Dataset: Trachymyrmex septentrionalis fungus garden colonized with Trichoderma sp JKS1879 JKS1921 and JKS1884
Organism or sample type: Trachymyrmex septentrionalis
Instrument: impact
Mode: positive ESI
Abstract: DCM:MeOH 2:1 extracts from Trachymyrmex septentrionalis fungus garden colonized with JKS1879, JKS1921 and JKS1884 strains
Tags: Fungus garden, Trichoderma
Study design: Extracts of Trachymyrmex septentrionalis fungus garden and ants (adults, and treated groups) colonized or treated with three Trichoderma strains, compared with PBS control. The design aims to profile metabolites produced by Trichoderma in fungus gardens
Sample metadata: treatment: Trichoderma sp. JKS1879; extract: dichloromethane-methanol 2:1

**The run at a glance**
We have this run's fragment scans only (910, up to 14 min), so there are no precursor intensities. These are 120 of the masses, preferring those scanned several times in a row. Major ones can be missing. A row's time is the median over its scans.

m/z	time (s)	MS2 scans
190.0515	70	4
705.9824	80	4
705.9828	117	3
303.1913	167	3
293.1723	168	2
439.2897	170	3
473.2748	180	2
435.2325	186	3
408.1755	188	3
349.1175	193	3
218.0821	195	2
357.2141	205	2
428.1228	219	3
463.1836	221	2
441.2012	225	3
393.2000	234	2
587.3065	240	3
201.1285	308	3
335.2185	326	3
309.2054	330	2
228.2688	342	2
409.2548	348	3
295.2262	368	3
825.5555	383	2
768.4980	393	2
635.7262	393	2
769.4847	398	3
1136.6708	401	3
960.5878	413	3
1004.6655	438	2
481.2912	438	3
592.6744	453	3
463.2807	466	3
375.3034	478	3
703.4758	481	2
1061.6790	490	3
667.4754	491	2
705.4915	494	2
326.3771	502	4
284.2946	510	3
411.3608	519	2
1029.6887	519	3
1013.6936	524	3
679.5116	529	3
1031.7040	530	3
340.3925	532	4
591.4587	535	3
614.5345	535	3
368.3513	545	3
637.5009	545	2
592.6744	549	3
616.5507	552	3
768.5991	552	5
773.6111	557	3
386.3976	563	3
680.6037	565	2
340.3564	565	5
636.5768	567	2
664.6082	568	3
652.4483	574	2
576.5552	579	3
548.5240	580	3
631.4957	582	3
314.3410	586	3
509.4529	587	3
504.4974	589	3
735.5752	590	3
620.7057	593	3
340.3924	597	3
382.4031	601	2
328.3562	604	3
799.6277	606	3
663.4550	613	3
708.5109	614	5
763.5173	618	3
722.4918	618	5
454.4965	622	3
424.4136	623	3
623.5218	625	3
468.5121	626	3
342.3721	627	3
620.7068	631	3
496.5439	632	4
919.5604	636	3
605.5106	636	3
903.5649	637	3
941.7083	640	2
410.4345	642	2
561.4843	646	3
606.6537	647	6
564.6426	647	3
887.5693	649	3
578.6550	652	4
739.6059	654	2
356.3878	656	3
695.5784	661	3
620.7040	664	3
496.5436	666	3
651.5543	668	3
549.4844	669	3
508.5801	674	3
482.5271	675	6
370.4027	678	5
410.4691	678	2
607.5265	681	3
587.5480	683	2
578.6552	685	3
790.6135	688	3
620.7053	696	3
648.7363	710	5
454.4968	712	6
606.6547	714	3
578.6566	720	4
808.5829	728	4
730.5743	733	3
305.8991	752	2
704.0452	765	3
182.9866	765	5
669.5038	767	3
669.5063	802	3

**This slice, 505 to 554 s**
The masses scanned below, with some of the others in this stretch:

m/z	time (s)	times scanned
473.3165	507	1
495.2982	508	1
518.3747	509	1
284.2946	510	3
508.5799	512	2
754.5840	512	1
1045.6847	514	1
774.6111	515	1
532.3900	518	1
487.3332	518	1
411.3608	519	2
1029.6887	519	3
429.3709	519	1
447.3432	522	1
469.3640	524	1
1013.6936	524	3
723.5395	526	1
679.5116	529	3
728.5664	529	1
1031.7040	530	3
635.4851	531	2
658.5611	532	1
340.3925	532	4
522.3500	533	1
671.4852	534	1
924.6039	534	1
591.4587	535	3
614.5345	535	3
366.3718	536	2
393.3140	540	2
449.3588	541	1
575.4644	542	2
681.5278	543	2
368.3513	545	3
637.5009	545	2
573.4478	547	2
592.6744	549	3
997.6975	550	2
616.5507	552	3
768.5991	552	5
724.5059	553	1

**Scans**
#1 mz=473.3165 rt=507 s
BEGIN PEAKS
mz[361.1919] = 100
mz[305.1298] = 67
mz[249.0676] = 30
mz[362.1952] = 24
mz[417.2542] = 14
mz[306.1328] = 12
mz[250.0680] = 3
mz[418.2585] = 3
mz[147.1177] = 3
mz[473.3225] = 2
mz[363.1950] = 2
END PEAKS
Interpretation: Ion C29H46O3P+, likely [M+H]+ of C29H45O3P; structure open.
Assigned peaks:
  249.0676 = C13H14O3P+
  305.1298 = C17H22O3P+
  361.1919 = C21H30O3P+
  473.3225 = C29H46O3P+ (precursor)
Possible structures for C29H45O3P [M+H]+ (probability):
  CC(C)(C)c1ccc(OP(C)(=O)Oc2ccc(C(C)(C)C)cc2C(C)(C)C)c(C(C)(C)C)c1 (0.25)
  bis(2,4-ditert-butylphenyl) methyl phosphite, COP(Oc1ccc(C(C)(C)C)cc1C(C)(C)C)Oc1ccc(C(C)(C)C)cc1C(C)(C)C (0.14)
  Cc1cc(C(C)(C)C)c(OP(O)Oc2ccc(C(C)(C)C)cc2C(C)(C)C)c(C(C)(C)C)c1 (0.11)
  something else (0.50)

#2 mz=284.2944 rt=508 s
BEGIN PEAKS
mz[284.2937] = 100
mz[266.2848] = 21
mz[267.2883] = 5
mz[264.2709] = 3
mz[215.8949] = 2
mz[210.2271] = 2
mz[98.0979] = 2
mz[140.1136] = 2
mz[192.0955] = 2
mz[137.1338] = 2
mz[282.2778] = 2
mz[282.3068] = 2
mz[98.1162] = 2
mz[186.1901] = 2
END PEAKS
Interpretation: Mass differences fit H2O to 266.2848. Ranked ion formulas (unconfirmed): C18H38NO+ 0.90. If right, neutral C18H37NO, [M+H]+. Under C18H38NO+: peaks explained: 266.2848 C18H36N+, 137.1338 C10H17+, 98.0979 C6H12N+. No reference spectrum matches.

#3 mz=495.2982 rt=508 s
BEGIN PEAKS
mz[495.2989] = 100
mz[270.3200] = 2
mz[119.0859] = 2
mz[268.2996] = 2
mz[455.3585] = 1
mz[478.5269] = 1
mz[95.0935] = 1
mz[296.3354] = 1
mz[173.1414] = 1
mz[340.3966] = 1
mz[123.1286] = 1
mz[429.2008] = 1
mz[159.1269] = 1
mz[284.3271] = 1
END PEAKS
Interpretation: Elutes with scan 1, and the two masses fit one molecule, C29H45O3P, as [M+H]+ there and [M+Na]+ here. Going by this scan only: Tentative composition C33H39N2O2+. This scan alone may not settle the call.

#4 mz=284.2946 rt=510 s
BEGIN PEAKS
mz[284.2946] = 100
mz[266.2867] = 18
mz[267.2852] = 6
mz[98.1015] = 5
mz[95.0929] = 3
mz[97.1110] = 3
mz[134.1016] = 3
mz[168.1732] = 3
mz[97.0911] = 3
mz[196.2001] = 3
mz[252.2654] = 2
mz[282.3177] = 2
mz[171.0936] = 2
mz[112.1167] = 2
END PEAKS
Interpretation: Ion C18H38NO+, likely [M+H]+ of C18H37NO; structure open.

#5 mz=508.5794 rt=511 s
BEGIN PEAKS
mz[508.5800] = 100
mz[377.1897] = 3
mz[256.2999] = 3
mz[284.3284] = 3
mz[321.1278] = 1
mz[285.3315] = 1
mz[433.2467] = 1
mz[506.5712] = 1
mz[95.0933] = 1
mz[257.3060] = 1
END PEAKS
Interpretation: Ion formula C35H74N+; adduct and structure open.

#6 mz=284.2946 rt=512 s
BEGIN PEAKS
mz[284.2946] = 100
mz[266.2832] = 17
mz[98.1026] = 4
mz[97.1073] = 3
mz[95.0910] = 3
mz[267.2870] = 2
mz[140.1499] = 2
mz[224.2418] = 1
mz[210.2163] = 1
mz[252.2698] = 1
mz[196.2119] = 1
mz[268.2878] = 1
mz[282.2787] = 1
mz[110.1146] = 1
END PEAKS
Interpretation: Ion formula C18H38NO+; adduct and structure open. This scan alone may not settle the call.

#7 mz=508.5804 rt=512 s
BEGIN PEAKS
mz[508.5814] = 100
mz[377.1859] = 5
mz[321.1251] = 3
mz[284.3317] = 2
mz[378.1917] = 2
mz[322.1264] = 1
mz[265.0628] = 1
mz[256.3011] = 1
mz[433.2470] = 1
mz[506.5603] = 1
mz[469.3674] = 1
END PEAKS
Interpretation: Ion formula C35H74N+; adduct and structure open.

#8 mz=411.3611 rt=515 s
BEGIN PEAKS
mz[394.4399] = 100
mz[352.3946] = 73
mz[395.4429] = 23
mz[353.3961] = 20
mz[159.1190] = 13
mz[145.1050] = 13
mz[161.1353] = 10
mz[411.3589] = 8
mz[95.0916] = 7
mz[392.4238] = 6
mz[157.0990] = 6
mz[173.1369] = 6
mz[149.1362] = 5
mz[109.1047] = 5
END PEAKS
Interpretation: Tentative composition C29H47O+. This scan alone may not settle the call. Much of the strong signal is not assigned to this ion.

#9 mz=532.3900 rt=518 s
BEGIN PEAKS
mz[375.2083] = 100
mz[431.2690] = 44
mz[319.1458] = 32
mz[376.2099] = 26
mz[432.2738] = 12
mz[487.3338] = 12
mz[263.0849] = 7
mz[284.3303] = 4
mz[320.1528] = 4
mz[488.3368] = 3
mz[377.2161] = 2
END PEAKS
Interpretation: Ion formula C32H55NO3P+; adduct and structure open. Class: Benzene and substituted derivatives.
Assigned peaks:
  263.0849 = C14H16O3P+
  319.1458 = C18H24O3P+
  375.2083 = C22H32O3P+
  487.3338 = C30H48O3P+ (loss of C2H7N)

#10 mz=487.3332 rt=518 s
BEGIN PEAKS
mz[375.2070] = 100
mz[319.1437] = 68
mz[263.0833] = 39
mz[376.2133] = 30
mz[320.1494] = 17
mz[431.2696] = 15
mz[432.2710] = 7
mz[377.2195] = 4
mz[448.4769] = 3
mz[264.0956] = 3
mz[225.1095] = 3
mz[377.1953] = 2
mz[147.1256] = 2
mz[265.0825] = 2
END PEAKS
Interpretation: Tentative composition C30H48O3P+. This scan alone may not settle the call.

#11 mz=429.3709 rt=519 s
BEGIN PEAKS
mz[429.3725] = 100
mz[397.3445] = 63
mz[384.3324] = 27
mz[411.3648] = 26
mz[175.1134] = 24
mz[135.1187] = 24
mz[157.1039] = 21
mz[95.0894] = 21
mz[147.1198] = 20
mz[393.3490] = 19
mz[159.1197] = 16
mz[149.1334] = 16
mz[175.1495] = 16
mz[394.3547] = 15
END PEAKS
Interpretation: Ion C29H49O2+, likely [M+H]+ of C29H48O2; structure open.

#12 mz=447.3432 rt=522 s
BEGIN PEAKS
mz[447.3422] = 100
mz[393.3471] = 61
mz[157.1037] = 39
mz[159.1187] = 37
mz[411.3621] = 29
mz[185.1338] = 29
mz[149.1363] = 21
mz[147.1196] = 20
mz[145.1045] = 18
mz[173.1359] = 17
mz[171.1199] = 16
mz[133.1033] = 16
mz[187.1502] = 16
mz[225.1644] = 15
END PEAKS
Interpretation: Small ions: 159.1187 C12H15+. No formula scored well. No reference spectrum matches.

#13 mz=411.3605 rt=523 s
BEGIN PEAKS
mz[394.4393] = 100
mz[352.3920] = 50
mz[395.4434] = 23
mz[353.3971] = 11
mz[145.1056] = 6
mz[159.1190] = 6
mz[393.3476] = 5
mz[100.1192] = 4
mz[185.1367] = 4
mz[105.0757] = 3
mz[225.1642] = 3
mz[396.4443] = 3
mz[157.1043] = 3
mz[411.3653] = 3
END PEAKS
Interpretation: Tentative composition C29H47O+. This scan alone may not settle the call. Much of the strong signal is not assigned to this ion.

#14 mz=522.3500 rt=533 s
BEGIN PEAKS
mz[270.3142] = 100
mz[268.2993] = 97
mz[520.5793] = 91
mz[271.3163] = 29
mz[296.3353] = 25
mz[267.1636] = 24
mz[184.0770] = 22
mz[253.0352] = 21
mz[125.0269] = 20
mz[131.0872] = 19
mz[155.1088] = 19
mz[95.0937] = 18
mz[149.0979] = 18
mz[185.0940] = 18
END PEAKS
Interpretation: Small ions: 149.0979 C10H13O+, 131.0872 C10H11+. No formula scored well. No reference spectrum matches.

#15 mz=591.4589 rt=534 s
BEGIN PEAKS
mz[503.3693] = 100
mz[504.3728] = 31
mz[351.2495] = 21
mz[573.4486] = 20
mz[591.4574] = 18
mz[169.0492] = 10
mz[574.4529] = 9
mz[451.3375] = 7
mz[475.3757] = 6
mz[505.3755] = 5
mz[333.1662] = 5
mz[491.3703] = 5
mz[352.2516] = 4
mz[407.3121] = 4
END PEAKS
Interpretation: No formula scored well. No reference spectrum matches.

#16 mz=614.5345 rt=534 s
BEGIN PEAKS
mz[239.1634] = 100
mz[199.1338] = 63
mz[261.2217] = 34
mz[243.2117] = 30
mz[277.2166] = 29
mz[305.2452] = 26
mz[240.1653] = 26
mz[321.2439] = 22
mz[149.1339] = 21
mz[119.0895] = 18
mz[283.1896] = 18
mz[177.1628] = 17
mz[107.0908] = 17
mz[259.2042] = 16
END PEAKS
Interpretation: Small ions: 149.1339 C11H17+. No formula scored well. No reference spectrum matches.

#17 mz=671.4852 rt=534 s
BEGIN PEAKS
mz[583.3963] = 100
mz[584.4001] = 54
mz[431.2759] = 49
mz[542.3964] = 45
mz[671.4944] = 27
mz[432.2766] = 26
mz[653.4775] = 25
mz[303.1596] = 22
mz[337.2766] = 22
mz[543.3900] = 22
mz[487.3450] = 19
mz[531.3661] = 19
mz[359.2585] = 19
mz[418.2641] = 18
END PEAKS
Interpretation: Mass differences fit H2O to 653.4775. No formula scored well. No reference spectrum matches.

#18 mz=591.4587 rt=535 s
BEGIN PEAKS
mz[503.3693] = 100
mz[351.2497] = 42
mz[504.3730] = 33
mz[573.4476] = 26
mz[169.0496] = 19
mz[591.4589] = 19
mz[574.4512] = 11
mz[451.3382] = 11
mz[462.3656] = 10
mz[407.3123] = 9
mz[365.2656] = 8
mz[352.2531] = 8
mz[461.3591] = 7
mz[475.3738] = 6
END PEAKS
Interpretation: Ranked ion formulas (unconfirmed): C31H63N2O8+ 0.26. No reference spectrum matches.

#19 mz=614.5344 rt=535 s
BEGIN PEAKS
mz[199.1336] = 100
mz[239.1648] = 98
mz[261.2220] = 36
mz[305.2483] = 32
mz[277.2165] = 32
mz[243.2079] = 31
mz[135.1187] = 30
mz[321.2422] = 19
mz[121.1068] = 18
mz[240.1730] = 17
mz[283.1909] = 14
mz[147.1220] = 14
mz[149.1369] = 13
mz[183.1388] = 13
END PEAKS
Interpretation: Small ions: 135.1187 C10H15+. No formula scored well. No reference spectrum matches.

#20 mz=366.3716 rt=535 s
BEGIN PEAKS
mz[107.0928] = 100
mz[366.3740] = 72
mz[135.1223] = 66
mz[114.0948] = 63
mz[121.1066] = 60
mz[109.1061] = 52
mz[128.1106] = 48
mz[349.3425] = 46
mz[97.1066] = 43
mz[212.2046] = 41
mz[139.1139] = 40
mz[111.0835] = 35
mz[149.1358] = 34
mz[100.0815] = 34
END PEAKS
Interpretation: No formula scored well. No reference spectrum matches.

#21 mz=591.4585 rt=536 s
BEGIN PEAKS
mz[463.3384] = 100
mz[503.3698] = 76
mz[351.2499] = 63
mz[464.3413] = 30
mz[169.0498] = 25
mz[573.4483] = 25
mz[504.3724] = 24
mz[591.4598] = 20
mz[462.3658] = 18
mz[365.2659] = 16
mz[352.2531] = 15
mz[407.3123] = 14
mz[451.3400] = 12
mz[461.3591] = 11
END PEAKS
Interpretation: No formula scored well. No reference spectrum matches.

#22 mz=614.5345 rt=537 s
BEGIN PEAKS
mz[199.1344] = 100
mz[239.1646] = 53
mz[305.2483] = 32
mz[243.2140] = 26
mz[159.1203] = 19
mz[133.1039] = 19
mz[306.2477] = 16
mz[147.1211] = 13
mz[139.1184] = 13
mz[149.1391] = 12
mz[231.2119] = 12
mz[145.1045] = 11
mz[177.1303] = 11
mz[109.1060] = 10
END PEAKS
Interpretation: Tentative composition C36H72NO6+.
Assigned peaks:
  199.1344 = C11H19O3+
  231.2119 = C17H27+
  239.1646 = C14H23O3+
  243.2140 = C18H27+
  305.2483 = C20H33O2+

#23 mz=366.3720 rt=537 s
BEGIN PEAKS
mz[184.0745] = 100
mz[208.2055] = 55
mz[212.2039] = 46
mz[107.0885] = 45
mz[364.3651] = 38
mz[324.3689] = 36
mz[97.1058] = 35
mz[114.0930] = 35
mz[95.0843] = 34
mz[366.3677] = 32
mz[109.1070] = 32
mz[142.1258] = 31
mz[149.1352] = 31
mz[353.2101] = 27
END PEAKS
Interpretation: Small ions: 114.0930 C6H12NO+. No formula scored well. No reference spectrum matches.

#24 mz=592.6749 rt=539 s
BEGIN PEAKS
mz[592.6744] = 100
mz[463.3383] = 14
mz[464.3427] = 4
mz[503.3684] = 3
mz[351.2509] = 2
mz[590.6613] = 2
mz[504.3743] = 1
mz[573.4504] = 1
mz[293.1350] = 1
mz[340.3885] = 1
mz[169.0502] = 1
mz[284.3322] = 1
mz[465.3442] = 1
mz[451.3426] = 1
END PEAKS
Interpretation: Tentative composition C41H86N+.

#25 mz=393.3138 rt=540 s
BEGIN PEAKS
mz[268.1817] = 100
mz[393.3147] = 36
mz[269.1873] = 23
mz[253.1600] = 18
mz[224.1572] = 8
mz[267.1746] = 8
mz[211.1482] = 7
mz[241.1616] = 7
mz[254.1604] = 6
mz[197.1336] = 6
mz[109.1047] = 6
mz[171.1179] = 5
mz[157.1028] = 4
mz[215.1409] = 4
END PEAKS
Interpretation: Tentative composition C28H41O+. This scan alone may not settle the call.
Assigned peaks:
  157.1028 = C12H13+
  171.1179 = C13H15+
  197.1336 = C15H17+
  211.1482 = C16H19+
  241.1616 = C17H21O+
  253.1600 = C18H21O+
  267.1746 = C19H23O+
  268.1817 = C19H24O+•
  393.3147 = C28H41O+ (precursor)
Possible structures (probability):
  Ergosta-4,6,8(14),22-tetraen-3-one, CC(C)C(C)C=CC(C)C1CCC2=C3C=CC4=CC(=O)CCC4(C)C3CCC21C as [M+H]+ (0.18)
  Ergosterol peroxide, CC(C)C(C)C=CC(C)C1CCC2C1(C)CCC1C23C=CC2(CC(O)CCC12C)OO3 as [M+H-2H2O]+ (0.15)
  something else (0.67)

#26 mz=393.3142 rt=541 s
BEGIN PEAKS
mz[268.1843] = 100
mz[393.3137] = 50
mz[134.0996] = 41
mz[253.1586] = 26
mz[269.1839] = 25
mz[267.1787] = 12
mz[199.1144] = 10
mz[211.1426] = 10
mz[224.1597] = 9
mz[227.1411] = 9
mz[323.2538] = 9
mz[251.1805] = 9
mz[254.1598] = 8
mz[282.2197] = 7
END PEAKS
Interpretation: No formula scored well. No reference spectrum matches.

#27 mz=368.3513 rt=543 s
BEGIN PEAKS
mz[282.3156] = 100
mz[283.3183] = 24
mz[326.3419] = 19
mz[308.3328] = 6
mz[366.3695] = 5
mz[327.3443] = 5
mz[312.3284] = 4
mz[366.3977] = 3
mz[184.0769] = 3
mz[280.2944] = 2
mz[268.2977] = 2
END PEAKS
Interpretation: Ion formula C23H46NO2+; adduct and structure open.
Assigned peaks:
  282.3156 = C19H40N+ (loss of C4H6O2)
  308.3328 = C21H42N+ (loss of C2H4O2)
  326.3419 = C21H44NO+ (loss of C2H2O)

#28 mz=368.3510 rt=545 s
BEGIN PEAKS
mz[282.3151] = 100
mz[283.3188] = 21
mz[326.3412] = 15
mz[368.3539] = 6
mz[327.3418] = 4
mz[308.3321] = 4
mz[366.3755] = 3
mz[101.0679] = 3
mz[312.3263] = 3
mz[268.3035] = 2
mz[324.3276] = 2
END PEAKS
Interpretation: Ion formula C23H46NO2+; adduct and structure open.
Assigned peaks:
  282.3151 = C19H40N+ (loss of C4H6O2)
  326.3412 = C21H44NO+ (loss of C2H2O)
  368.3539 = C23H46NO2+ (precursor)

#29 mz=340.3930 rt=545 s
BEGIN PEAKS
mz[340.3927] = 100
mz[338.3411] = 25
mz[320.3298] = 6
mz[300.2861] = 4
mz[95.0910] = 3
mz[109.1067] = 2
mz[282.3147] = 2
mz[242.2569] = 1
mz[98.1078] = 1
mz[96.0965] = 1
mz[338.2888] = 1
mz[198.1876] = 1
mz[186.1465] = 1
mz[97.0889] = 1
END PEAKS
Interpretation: Tentative composition C23H50N+. This scan alone may not settle the call.

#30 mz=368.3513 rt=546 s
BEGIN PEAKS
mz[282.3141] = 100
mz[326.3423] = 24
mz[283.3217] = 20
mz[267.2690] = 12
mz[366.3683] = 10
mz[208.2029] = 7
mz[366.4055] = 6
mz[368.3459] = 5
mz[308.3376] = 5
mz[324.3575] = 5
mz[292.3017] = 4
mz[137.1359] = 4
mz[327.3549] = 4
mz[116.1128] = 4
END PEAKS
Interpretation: Ion formula C23H46NO2+; adduct and structure open. This scan alone may not settle the call.

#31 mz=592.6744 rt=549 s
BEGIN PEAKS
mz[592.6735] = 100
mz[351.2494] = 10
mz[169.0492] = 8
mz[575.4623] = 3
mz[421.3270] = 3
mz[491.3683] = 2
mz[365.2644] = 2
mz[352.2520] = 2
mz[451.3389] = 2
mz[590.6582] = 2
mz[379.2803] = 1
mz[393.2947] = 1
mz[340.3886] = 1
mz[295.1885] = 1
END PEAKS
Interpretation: Ion formula C41H86N+; adduct and structure open. This scan alone may not settle the call.

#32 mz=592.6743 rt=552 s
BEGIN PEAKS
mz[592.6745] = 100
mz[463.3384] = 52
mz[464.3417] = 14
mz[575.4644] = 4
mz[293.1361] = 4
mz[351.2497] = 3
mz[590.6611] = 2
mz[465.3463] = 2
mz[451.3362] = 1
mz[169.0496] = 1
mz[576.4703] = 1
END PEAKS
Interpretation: Tentative composition C41H86N+.

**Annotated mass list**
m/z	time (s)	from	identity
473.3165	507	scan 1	probably C29H45O3P [M+H]+
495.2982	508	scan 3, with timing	tentatively C33H39N2O2+, though it may just be [M+Na]+ of the molecule that gives 473.3165 (C29H45O3P)
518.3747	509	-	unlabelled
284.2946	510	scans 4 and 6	probably C18H37NO [M+H]+
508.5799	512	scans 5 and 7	probably C35H74N+
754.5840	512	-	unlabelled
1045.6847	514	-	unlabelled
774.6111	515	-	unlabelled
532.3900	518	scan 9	C32H55NO3P+
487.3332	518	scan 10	tentatively C30H48O3P+
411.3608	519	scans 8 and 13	tentatively C29H47O+ (the spectrum may be mixed)
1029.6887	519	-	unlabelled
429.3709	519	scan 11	probably C29H48O2 [M+H]+
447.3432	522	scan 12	unlabelled
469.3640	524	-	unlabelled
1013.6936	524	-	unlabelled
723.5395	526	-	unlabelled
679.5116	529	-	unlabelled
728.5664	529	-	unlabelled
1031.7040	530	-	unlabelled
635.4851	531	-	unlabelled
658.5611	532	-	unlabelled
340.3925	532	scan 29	tentatively C23H50N+
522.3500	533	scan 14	unlabelled
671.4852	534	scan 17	unlabelled
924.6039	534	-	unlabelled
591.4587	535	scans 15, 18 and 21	unlabelled
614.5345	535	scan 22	tentatively C36H72NO6+
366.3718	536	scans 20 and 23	unlabelled
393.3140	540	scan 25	tentatively C28H41O+
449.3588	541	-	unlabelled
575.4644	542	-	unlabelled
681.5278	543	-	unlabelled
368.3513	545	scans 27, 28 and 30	C23H46NO2+
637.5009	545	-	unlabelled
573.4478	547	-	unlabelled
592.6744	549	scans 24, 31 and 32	tentatively C41H86N+
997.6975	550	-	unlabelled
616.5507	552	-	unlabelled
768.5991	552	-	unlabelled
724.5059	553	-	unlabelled